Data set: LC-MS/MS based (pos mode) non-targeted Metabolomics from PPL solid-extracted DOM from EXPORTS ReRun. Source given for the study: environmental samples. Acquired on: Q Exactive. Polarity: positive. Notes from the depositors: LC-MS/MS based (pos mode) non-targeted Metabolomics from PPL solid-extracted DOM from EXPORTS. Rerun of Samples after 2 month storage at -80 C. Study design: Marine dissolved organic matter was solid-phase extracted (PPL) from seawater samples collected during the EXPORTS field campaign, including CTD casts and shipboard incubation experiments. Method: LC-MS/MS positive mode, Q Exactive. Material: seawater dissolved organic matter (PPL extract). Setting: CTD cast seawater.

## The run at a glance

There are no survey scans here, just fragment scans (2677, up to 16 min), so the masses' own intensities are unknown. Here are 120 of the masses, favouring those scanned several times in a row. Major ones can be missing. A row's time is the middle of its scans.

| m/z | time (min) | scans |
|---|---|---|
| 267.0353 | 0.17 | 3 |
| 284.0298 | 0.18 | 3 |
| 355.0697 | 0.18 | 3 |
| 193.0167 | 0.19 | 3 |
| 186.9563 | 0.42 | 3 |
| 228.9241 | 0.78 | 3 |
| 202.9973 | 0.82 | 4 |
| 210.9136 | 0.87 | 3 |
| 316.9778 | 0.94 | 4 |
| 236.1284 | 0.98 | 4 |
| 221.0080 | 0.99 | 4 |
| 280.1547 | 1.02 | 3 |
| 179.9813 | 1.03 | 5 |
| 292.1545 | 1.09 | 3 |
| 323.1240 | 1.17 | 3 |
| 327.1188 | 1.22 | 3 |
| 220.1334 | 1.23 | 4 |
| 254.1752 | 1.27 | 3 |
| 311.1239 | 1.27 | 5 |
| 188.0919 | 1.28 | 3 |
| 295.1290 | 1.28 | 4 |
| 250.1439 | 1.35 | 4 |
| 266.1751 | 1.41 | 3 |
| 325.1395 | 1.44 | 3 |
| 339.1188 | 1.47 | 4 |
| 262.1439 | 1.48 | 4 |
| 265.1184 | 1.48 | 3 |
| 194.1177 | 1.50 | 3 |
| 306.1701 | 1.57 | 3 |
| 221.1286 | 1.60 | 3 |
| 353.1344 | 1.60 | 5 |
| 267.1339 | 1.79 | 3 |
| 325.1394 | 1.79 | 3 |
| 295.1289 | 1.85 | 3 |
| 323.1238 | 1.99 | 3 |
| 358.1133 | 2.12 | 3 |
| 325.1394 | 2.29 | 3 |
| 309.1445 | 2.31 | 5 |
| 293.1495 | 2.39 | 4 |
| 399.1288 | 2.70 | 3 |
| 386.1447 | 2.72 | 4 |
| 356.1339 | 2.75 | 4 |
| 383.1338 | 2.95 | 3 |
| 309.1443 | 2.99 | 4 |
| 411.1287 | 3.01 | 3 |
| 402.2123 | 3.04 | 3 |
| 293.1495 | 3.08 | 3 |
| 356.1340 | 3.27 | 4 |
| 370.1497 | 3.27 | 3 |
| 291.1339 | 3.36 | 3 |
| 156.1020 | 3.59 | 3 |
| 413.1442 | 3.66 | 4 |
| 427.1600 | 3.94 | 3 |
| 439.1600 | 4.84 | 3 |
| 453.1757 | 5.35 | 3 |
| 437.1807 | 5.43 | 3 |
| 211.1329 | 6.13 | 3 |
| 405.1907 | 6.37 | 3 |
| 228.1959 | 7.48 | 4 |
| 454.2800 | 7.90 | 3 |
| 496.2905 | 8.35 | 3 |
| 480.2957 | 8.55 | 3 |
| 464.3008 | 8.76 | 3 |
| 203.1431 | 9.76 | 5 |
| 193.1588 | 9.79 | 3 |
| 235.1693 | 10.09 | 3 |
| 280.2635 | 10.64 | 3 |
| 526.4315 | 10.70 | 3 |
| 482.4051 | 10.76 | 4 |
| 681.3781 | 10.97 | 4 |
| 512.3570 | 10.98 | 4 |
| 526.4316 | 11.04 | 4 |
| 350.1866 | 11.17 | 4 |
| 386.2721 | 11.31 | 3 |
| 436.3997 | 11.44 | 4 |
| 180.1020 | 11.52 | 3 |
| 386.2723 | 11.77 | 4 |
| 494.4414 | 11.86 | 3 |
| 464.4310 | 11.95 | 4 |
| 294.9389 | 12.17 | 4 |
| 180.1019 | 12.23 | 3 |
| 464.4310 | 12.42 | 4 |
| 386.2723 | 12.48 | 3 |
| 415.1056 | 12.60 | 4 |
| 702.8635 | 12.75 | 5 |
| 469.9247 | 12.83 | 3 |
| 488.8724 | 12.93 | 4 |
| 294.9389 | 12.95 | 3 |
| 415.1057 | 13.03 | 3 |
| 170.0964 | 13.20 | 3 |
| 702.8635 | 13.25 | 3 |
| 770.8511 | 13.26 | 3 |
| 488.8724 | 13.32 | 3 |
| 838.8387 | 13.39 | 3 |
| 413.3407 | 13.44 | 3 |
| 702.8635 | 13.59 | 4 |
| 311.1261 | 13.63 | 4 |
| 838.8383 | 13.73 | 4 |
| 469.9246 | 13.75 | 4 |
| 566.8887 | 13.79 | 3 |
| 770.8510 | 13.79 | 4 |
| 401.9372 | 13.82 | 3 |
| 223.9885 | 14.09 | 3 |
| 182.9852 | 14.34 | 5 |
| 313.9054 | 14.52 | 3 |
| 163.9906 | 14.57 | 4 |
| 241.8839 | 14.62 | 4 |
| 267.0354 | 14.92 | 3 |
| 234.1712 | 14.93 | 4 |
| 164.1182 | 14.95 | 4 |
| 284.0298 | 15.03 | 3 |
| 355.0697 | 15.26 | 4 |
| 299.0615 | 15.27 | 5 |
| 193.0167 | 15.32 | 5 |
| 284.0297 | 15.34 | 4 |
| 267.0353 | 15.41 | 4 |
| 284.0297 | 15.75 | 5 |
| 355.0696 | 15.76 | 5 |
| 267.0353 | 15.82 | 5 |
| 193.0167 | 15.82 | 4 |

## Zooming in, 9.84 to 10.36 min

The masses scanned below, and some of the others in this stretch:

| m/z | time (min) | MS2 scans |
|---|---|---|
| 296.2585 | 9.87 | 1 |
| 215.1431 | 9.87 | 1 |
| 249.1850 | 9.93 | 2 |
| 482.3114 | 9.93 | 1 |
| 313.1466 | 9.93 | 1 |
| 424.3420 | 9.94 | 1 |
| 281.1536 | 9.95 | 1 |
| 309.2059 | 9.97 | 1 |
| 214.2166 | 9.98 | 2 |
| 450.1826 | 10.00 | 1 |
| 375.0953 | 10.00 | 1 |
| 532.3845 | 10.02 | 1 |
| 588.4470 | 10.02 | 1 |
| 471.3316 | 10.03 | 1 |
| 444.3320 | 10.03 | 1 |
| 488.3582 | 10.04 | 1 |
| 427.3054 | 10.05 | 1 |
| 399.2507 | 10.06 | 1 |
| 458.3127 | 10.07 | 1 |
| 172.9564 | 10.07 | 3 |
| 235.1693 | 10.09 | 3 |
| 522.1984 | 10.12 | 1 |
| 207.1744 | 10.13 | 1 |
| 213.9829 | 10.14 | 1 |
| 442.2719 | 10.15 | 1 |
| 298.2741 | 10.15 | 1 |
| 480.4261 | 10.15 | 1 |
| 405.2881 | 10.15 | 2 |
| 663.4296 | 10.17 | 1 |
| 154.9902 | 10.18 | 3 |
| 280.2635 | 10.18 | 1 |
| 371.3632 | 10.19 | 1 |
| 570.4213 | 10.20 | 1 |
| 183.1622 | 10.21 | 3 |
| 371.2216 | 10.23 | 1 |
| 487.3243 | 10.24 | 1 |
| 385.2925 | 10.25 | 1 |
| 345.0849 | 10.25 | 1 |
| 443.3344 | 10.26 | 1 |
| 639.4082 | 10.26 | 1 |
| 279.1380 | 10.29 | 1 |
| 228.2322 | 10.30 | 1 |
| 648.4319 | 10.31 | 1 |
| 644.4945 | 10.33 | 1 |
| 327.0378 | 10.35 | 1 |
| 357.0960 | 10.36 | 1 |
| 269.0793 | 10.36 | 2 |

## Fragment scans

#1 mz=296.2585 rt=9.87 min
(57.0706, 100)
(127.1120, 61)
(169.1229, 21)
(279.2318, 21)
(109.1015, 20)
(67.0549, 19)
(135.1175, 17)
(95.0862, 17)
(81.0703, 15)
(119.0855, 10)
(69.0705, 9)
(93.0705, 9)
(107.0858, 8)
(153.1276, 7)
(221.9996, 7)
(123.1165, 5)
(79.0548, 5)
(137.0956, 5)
Ion formula C18H34NO2+; adduct and structure open.
Peak formulas, by exact mass: m/z 279.2318 C18H31O2+ loss of NH3; m/z 169.1229 C10H17O2+; m/z 153.1276 C10H17O+; m/z 137.0956 C9H13O+; m/z 135.1175 C10H15+; m/z 127.1120 C8H15O+; m/z 123.1165 C9H15+; m/z 119.0855 C9H11+; m/z 109.1015 C8H13+; m/z 107.0858 C8H11+; m/z 95.0862 C7H11+; m/z 93.0705 C7H9+; m/z 81.0703 C6H9+; m/z 79.0548 C6H7+; m/z 69.0705 C5H9+; m/z 67.0549 C5H7+; m/z 57.0706 C4H9+

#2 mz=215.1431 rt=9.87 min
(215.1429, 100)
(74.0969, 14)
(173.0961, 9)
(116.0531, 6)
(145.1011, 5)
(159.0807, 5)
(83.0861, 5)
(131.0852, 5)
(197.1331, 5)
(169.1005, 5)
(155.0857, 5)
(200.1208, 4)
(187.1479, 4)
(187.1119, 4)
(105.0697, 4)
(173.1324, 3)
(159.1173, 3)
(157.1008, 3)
Ion formula C15H19O+; adduct and structure open.
Peak formulas, by exact mass: m/z 215.1429 C15H19O+ precursor; m/z 200.1208 C14H16O+•; m/z 197.1331 C15H17+ loss of H2O; m/z 187.1479 C14H19+ loss of CO; m/z 187.1119 C13H15O+ loss of C2H4; m/z 173.1324 C13H17+ loss of C2H2O; m/z 173.0961 C12H13O+ loss of C3H6; m/z 159.1173 C12H15+ loss of C3H4O; m/z 159.0807 C11H11O+ loss of C4H8; m/z 157.1008 C12H13+ loss of C3H6O; m/z 155.0857 C12H11+ loss of C3H8O; m/z 145.1011 C11H13+ loss of C4H6O; m/z 131.0852 C10H11+ loss of C5H8O; m/z 105.0697 C8H9+; m/z 83.0861 C6H11+

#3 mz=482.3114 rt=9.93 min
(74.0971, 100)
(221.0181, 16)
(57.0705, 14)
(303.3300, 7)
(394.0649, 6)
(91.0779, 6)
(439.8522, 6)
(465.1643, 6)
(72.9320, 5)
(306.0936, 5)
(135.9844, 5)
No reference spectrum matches. Tentative formulas, best first: C26H44NO7+, score 0.24. Fragments with one fitting formula: 74.0971 C4H12N+, 57.0705 C4H9+.

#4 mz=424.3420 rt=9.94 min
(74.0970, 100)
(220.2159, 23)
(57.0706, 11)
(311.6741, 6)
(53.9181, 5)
Ion formula C25H46NO4+; adduct and structure open.
Peak formulas, by exact mass: m/z 74.0970 C4H12N+; m/z 57.0706 C4H9+

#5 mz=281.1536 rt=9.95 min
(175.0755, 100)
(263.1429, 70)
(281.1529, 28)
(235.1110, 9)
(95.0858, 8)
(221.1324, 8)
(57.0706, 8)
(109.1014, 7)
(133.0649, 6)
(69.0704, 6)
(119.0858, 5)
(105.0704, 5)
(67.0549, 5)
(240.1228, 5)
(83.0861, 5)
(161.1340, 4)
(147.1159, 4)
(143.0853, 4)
Ion formula C19H21O2+; adduct and structure open.
Peak formulas, by exact mass: m/z 281.1529 C19H21O2+ precursor; m/z 263.1429 C19H19O+ loss of H2O; m/z 221.1324 C17H17+ loss of C2H4O2; m/z 175.0755 C11H11O2+; m/z 143.0853 C11H11+; m/z 133.0649 C9H9O+; m/z 119.0858 C9H11+; m/z 109.1014 C8H13+; m/z 105.0704 C8H9+; m/z 95.0858 C7H11+; m/z 83.0861 C6H11+; m/z 69.0704 C5H9+; m/z 67.0549 C5H7+; m/z 57.0706 C4H9+

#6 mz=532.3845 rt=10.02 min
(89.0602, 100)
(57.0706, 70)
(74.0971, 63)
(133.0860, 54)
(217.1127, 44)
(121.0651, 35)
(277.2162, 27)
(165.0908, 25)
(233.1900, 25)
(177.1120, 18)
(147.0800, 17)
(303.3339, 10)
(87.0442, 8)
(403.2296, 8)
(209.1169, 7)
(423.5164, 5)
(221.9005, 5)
Ion formula C28H54NO8+; adduct and structure open. Class: Benzene and substituted derivatives.
Peak formulas, by exact mass: m/z 277.2162 C18H29O2+; m/z 233.1900 C16H25O+; m/z 209.1169 C12H17O3+; m/z 165.0908 C10H13O2+; m/z 147.0800 C10H11O+; m/z 121.0651 C8H9O+; m/z 87.0442 C4H7O2+; m/z 57.0706 C4H9+

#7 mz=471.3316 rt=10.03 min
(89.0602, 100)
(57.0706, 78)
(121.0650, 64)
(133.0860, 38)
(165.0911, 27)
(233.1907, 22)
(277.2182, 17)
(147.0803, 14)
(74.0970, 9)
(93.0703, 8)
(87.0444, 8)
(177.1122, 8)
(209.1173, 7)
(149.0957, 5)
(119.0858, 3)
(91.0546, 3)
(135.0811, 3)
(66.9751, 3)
Likely CC(C)(C)CC(C)(C)c1ccc(OCCOCCOCCOCCOCCOCCO)cc1 (C26H46O7, [M+H]+). Class: Benzene and substituted derivatives.
Peak formulas, by exact mass: m/z 233.1907 C16H25O+ from *CCOc1ccc(C(C)(C)CC(C)(C)C)cc1; m/z 209.1173 C12H17O3+; m/z 165.0911 C10H13O2+; m/z 149.0957 C10H13O+; m/z 147.0803 C10H11O+; m/z 121.0650 C8H9O+; m/z 93.0703 C7H9+; m/z 87.0444 C4H7O2+; m/z 57.0706 C4H9+ from *C(C)(C)C
Ranked candidates for C26H46O7 [M+H]+: CC(C)(C)CC(C)(C)c1ccc(OCCOCCOCCOCCOCCOCCO)cc1, p=0.77; other, p=0.23

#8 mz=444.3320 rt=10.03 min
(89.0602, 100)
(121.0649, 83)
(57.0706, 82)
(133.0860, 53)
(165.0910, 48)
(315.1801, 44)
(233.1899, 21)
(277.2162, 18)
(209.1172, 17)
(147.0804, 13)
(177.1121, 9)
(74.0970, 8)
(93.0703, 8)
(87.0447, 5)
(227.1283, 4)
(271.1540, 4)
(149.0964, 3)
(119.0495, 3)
Likely CC(C)(C)CC(C)(C)c1ccc(OCCOCCOCCOCCOCCO)cc1 (C24H42O6, [M+NH4]+). Class: Benzene and substituted derivatives.
Peak formulas, by exact mass: m/z 233.1899 C16H25O+ from *CCOc1ccc(C(C)(C)CC(C)(C)C)cc1; m/z 209.1172 C12H17O3+; m/z 165.0910 C10H13O2+; m/z 147.0804 C10H11O+; m/z 121.0649 C8H9O+; m/z 93.0703 C7H9+; m/z 87.0447 C4H7O2+; m/z 57.0706 C4H9+ from *C(C)(C)C
Ranked candidates for C24H42O6 [M+NH4]+: CC(C)(C)CC(C)(C)c1ccc(OCCOCCOCCOCCOCCO)cc1, p=0.77; other, p=0.23

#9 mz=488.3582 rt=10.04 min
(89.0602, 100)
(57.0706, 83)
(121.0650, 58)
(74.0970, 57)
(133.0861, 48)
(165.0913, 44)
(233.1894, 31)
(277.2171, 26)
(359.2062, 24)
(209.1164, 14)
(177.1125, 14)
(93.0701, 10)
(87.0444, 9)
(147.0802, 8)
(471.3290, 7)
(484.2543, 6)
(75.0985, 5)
Comes out with scan 7, and the two masses fit one molecule, C26H46O7, as [M+H]+ there and [M+NH4]+ here. The ion is then C26H50NO7+.
Peak formulas, by exact mass: m/z 165.0913 C10H13O2+; m/z 147.0802 C10H11O+; m/z 121.0650 C8H9O+; m/z 93.0701 C7H9+; m/z 87.0444 C4H7O2+; m/z 57.0706 C4H9+

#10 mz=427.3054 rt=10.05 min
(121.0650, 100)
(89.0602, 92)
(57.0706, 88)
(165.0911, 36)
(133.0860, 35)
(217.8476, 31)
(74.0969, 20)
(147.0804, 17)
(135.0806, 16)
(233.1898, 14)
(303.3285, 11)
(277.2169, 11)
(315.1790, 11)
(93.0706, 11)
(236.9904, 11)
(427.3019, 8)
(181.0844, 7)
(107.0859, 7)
Elutes with scan 8, and together they fit one molecule, C24H42O6, as [M+NH4]+ there and [M+H]+ here. [M+H]+ of C24H42O6; best candidate, uncertain: CC(C)(C)CC(C)(C)c1ccc(OCCOCCOCCOCCOCCO)cc1.
Peak formulas, by exact mass: m/z 427.3019 C24H43O6+ precursor; m/z 277.2169 C18H29O2+; m/z 233.1898 C16H25O+; m/z 165.0911 C10H13O2+; m/z 147.0804 C10H11O+; m/z 135.0806 C9H11O+; m/z 121.0650 C8H9O+; m/z 107.0859 C8H11+; m/z 93.0706 C7H9+; m/z 57.0706 C4H9+
Ranked candidates for C24H42O6 [M+H]+: CC(C)(C)CC(C)(C)c1ccc(OCCOCCOCCOCCOCCO)cc1, p=0.66; other, p=0.34

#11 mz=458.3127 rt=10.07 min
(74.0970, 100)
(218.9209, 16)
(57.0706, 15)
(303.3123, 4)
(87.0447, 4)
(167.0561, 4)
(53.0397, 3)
Best ion formula, uncertain: C24H44NO7+. A better scan would help confirm this.
Peak formulas, by exact mass: m/z 57.0706 C4H9+

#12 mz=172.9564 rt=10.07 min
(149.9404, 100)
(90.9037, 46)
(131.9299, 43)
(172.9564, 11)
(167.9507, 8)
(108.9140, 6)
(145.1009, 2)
Likely inorganic or metal-containing ion.

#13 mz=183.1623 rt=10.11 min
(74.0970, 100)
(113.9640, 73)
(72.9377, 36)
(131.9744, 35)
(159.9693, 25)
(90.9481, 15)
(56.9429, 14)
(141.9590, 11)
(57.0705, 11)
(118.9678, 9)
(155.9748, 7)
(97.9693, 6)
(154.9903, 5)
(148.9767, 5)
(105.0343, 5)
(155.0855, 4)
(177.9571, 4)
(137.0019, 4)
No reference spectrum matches. No confident formula. Fragments with one fitting formula: 74.0970 C4H12N+.

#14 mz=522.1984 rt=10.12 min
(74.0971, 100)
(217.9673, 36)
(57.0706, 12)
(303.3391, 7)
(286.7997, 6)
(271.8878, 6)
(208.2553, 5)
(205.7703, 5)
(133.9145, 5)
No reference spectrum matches. Tentative formulas, best first: C26H36NO6S2+, score 0.23. Fragments with one fitting formula: 74.0971 C4H12N+.

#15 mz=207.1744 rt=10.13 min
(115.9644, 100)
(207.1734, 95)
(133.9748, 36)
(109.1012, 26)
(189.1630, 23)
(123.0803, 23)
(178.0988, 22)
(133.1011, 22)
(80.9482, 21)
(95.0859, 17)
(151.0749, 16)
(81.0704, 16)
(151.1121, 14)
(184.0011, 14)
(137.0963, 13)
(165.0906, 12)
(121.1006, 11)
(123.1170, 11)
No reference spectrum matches. No confident formula. Precursor loses C4H8 to 151.1121. Fragments with one fitting formula: 151.1121 C10H15O+, 137.0963 C9H13O+, 133.1011 C10H13+, 123.1170 C9H15+, 109.1012 C8H13+, 95.0859 C7H11+, 81.0704 C6H9+.

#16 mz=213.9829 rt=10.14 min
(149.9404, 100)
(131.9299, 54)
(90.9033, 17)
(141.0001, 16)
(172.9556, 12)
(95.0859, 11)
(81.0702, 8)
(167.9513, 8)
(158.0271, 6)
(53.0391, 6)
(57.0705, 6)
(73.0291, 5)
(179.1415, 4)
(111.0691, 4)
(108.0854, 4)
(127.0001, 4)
Likely inorganic or metal-containing ion. A better scan would help confirm this.

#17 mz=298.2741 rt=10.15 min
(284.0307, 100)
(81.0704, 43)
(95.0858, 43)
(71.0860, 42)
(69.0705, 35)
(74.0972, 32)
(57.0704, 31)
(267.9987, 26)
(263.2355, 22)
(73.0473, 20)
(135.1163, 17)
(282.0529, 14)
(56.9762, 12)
Ion formula C18H36NO2+; adduct and structure open. Class: Fatty Acyls.
Peak formulas, by exact mass: m/z 135.1163 C10H15+; m/z 95.0858 C7H11+; m/z 81.0704 C6H9+; m/z 71.0860 C5H11+; m/z 69.0705 C5H9+; m/z 57.0704 C4H9+

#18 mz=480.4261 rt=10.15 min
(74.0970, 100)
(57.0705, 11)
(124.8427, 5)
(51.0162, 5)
Best ion formula, uncertain: C26H58NO6+. Class: Organooxygen compounds. A better scan would help confirm this.
Peak formulas, by exact mass: m/z 57.0705 C4H9+

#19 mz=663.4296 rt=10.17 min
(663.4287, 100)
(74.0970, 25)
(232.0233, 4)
Ion formula C32H64NaO12+; adduct and structure open. Another ion of the same compound would help confirm this.

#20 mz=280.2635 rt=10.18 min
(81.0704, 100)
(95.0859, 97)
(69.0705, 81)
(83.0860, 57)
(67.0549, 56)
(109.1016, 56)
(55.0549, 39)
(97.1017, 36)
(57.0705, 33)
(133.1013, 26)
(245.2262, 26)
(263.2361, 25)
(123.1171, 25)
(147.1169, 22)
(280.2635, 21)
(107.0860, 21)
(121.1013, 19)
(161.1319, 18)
Tentatively the lipid FA 18:2 amide (C18H33NO, [M+H]+).
Peak formulas, by exact mass: m/z 280.2635 C18H34NO+ precursor; m/z 245.2262 C18H29+ loss of H2O + NH3; m/z 147.1169 C11H15+; m/z 133.1013 C10H13+; m/z 123.1171 C9H15+; m/z 121.1013 C9H13+; m/z 109.1016 C8H13+; m/z 107.0860 C8H11+; m/z 97.1017 C7H13+; m/z 95.0859 C7H11+; m/z 83.0860 C6H11+; m/z 81.0704 C6H9+; m/z 69.0705 C5H9+; m/z 67.0549 C5H7+; m/z 57.0705 C4H9+; m/z 55.0549 C4H7+

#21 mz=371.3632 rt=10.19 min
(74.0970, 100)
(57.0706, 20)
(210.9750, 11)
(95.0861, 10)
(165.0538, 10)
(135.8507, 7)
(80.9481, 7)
Best ion formula, uncertain: C22H47N2O2+.
Peak formulas, by exact mass: m/z 95.0861 C7H11+; m/z 74.0970 C4H12N+; m/z 57.0706 C4H9+

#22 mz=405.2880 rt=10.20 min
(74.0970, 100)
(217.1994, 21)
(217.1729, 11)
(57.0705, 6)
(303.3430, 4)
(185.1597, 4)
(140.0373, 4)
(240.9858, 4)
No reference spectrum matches. No confident formula. Fragments with one fitting formula: 74.0970 C4H12N+, 57.0705 C4H9+.

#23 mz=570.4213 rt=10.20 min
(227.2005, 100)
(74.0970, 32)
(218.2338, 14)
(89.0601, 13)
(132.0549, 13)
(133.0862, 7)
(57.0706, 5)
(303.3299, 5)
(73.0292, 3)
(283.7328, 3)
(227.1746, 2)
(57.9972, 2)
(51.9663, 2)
Ion formula C28H60NO10+; adduct and structure open. Class: Fatty Acyls.
Peak formulas, by exact mass: m/z 227.2005 C14H27O2+; m/z 133.0862 C6H13O3+; m/z 89.0601 C4H9O2+; m/z 57.0706 C4H9+

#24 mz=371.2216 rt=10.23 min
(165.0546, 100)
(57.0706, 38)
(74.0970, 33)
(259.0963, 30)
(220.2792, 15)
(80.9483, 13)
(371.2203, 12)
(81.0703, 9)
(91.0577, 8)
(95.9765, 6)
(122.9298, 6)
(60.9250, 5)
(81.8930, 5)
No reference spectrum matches. No confident formula. Fragments with one fitting formula: 81.0703 C6H9+, 74.0970 C4H12N+.

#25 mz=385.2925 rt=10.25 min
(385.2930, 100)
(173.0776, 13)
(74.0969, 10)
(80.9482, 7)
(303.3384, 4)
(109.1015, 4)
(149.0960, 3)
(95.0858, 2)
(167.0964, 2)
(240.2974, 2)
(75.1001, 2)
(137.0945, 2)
Ion formula C20H42NaO5+; adduct and structure open. Another ion of the same compound would help confirm this.

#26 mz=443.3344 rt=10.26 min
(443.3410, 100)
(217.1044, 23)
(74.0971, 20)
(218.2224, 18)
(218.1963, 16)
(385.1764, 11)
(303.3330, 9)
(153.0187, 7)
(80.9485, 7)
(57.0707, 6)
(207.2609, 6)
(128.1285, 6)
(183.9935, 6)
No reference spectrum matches. No confident formula. Fragments with one fitting formula: 74.0971 C4H12N+.

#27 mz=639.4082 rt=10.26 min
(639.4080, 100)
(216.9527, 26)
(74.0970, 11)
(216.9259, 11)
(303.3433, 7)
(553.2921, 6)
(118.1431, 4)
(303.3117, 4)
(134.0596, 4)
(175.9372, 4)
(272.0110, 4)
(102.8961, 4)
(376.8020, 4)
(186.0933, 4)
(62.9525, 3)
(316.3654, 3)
Ion formula C33H60NaO10+; adduct and structure open. Another ion of the same compound would help confirm this.

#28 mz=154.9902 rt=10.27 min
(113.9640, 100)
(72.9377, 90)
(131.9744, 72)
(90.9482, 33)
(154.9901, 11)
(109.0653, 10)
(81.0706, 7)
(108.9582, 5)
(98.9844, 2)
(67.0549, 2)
Likely inorganic or metal-containing ion.

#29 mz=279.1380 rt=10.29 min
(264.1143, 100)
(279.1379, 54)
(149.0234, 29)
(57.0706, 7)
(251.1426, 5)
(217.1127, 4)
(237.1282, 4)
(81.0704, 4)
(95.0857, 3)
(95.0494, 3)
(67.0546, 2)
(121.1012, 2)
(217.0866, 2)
Ion formula C19H19O2+; adduct and structure open.
Peak formulas, by exact mass: m/z 279.1379 C19H19O2+ precursor; m/z 264.1143 C18H16O2+•; m/z 57.0706 C4H9+

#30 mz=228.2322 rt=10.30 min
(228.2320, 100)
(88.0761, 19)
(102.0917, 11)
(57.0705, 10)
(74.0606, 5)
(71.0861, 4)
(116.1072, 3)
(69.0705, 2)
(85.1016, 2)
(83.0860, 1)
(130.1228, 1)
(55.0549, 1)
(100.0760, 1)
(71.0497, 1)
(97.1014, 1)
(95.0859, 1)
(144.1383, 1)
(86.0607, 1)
[M+H]+ of C14H29NO: Tetradecanamide, CCCCCCCCCCCCCC(N)=O, or an isomer much like it. Class: Fatty Acyls.
Peak formulas, by exact mass: m/z 228.2320 C14H30NO+ precursor; m/z 130.1228 C7H16NO+ loss of C7H14; m/z 116.1072 C6H14NO+; m/z 102.0917 C5H12NO+; m/z 100.0760 C5H10NO+; m/z 97.1014 C7H13+; m/z 95.0859 C7H11+; m/z 88.0761 C4H10NO+; m/z 85.1016 C6H13+; m/z 83.0860 C6H11+; m/z 74.0606 C3H8NO+; m/z 71.0861 C5H11+; m/z 71.0497 C4H7O+; m/z 69.0705 C5H9+; m/z 57.0705 C4H9+; m/z 55.0549 C4H7+

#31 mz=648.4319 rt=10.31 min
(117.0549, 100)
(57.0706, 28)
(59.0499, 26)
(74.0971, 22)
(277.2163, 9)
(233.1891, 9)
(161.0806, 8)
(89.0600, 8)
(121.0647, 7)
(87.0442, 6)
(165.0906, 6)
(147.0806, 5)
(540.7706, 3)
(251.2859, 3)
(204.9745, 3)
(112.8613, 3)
Ion formula C33H62NO11+; adduct and structure open.
Peak formulas, by exact mass: m/z 277.2163 C18H29O2+; m/z 165.0906 C10H13O2+; m/z 161.0806 C7H13O4+; m/z 147.0806 C10H11O+; m/z 121.0647 C8H9O+; m/z 117.0549 C5H9O3+; m/z 89.0600 C4H9O2+; m/z 87.0442 C4H7O2+; m/z 59.0499 C3H7O+; m/z 57.0706 C4H9+

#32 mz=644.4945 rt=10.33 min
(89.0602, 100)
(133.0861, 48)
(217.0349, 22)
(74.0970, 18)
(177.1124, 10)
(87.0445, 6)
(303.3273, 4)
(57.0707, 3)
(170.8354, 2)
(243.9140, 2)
[M+NH4]+ of C32H66O11; a weak lead is CCCCCCCCCCCCOCCOCCOCCOCCOCCOCCOCCOCCOCCOCCO or something close to it.
Peak formulas, by exact mass: m/z 217.0349 C8H9O7+; m/z 177.1124 C8H17O4+; m/z 133.0861 C6H13O3+; m/z 89.0602 C4H9O2+; m/z 87.0445 C4H7O2+

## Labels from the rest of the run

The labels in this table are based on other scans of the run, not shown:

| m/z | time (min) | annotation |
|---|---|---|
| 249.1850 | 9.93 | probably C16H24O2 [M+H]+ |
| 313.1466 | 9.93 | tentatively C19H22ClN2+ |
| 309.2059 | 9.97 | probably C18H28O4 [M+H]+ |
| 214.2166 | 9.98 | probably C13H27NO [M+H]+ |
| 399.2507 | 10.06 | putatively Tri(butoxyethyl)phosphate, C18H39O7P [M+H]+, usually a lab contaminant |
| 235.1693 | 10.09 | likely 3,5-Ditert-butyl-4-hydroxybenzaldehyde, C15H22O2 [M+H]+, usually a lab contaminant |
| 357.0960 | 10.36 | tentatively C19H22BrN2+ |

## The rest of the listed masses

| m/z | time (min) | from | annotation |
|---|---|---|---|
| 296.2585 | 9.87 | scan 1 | C18H34NO2+ |
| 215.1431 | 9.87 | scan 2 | C15H19O+ |
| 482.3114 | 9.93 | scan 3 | no label |
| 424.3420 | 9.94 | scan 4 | C25H46NO4+ |
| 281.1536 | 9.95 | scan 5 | C19H21O2+ |
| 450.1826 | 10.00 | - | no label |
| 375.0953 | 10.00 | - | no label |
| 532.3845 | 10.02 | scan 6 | C28H54NO8+ |
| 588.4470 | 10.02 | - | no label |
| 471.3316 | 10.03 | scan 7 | likely CC(C)(C)CC(C)(C)c1ccc(OCCOCCOCCOCCOCCOCCO)cc1, C26H46O7 [M+H]+, usually a lab contaminant |
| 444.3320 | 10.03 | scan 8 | likely CC(C)(C)CC(C)(C)c1ccc(OCCOCCOCCOCCOCCO)cc1, C24H42O6 [M+NH4]+, usually a lab contaminant |
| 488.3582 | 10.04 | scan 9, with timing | probably [M+NH4]+ of the molecule that gives 471.3316 (C26H46O7), usually a lab contaminant |
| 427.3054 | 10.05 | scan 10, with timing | probably [M+H]+ of the molecule that gives 444.3320 (likely CC(C)(C)CC(C)(C)c1ccc(OCCOCCOCCOCCOCCO)cc1), usually a lab contaminant |
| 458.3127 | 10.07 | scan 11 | tentatively C24H44NO7+ |
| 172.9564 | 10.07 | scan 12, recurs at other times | probably an inorganic or metal-containing ion (perhaps background, or a peak's tail) |
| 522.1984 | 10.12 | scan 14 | no label |
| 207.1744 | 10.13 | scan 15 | no label |
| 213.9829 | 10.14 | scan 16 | probably an inorganic or metal-containing ion |
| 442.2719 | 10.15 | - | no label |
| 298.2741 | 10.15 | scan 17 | C18H36NO2+ |
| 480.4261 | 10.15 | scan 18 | tentatively C26H58NO6+ |
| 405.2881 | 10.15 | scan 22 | no label |
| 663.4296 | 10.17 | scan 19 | probably C32H64NaO12+ |
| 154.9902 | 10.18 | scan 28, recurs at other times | probably an inorganic or metal-containing ion (perhaps background, or a peak's tail) |
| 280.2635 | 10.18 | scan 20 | tentatively FA 18:2 amide, C18H33NO [M+H]+ |
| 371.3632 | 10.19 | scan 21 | tentatively C22H47N2O2+ |
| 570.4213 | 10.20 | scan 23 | C28H60NO10+ |
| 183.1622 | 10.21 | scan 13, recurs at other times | no label (perhaps background, or a peak's tail) |
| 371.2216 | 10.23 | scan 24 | no label |
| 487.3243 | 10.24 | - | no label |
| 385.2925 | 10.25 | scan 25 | probably C20H42NaO5+ |
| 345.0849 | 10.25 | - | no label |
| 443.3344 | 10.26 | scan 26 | no label |
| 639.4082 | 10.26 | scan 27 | probably C33H60NaO10+ |
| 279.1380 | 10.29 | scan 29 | C19H19O2+ |
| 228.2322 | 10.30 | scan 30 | Tetradecanamide or an isomer, C14H29NO [M+H]+, usually a lab contaminant |
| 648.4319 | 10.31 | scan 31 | C33H62NO11+ |
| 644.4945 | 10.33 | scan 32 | tentatively CCCCCCCCCCCCOCCOCCOCCOCCOCCOCCOCCOCCOCCOCCO or an isomer, C32H66O11 [M+NH4]+, usually a lab contaminant |
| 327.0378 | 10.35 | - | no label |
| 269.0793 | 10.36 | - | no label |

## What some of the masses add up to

- At 10.03 min, 2 masses probably come from one molecule, likely CC(C)(C)CC(C)(C)c1ccc(OCCOCCOCCOCCOCCOCCO)cc1 (C26H46O7), usually a lab contaminant: 471.3316 [M+H]+ and 488.3582 [M+NH4]+.
- At 10.03 min, 2 masses probably come from one molecule, likely CC(C)(C)CC(C)(C)c1ccc(OCCOCCOCCOCCOCCO)cc1 (C24H42O6), usually a lab contaminant: 444.3320 [M+NH4]+ and 427.3054 [M+H]+.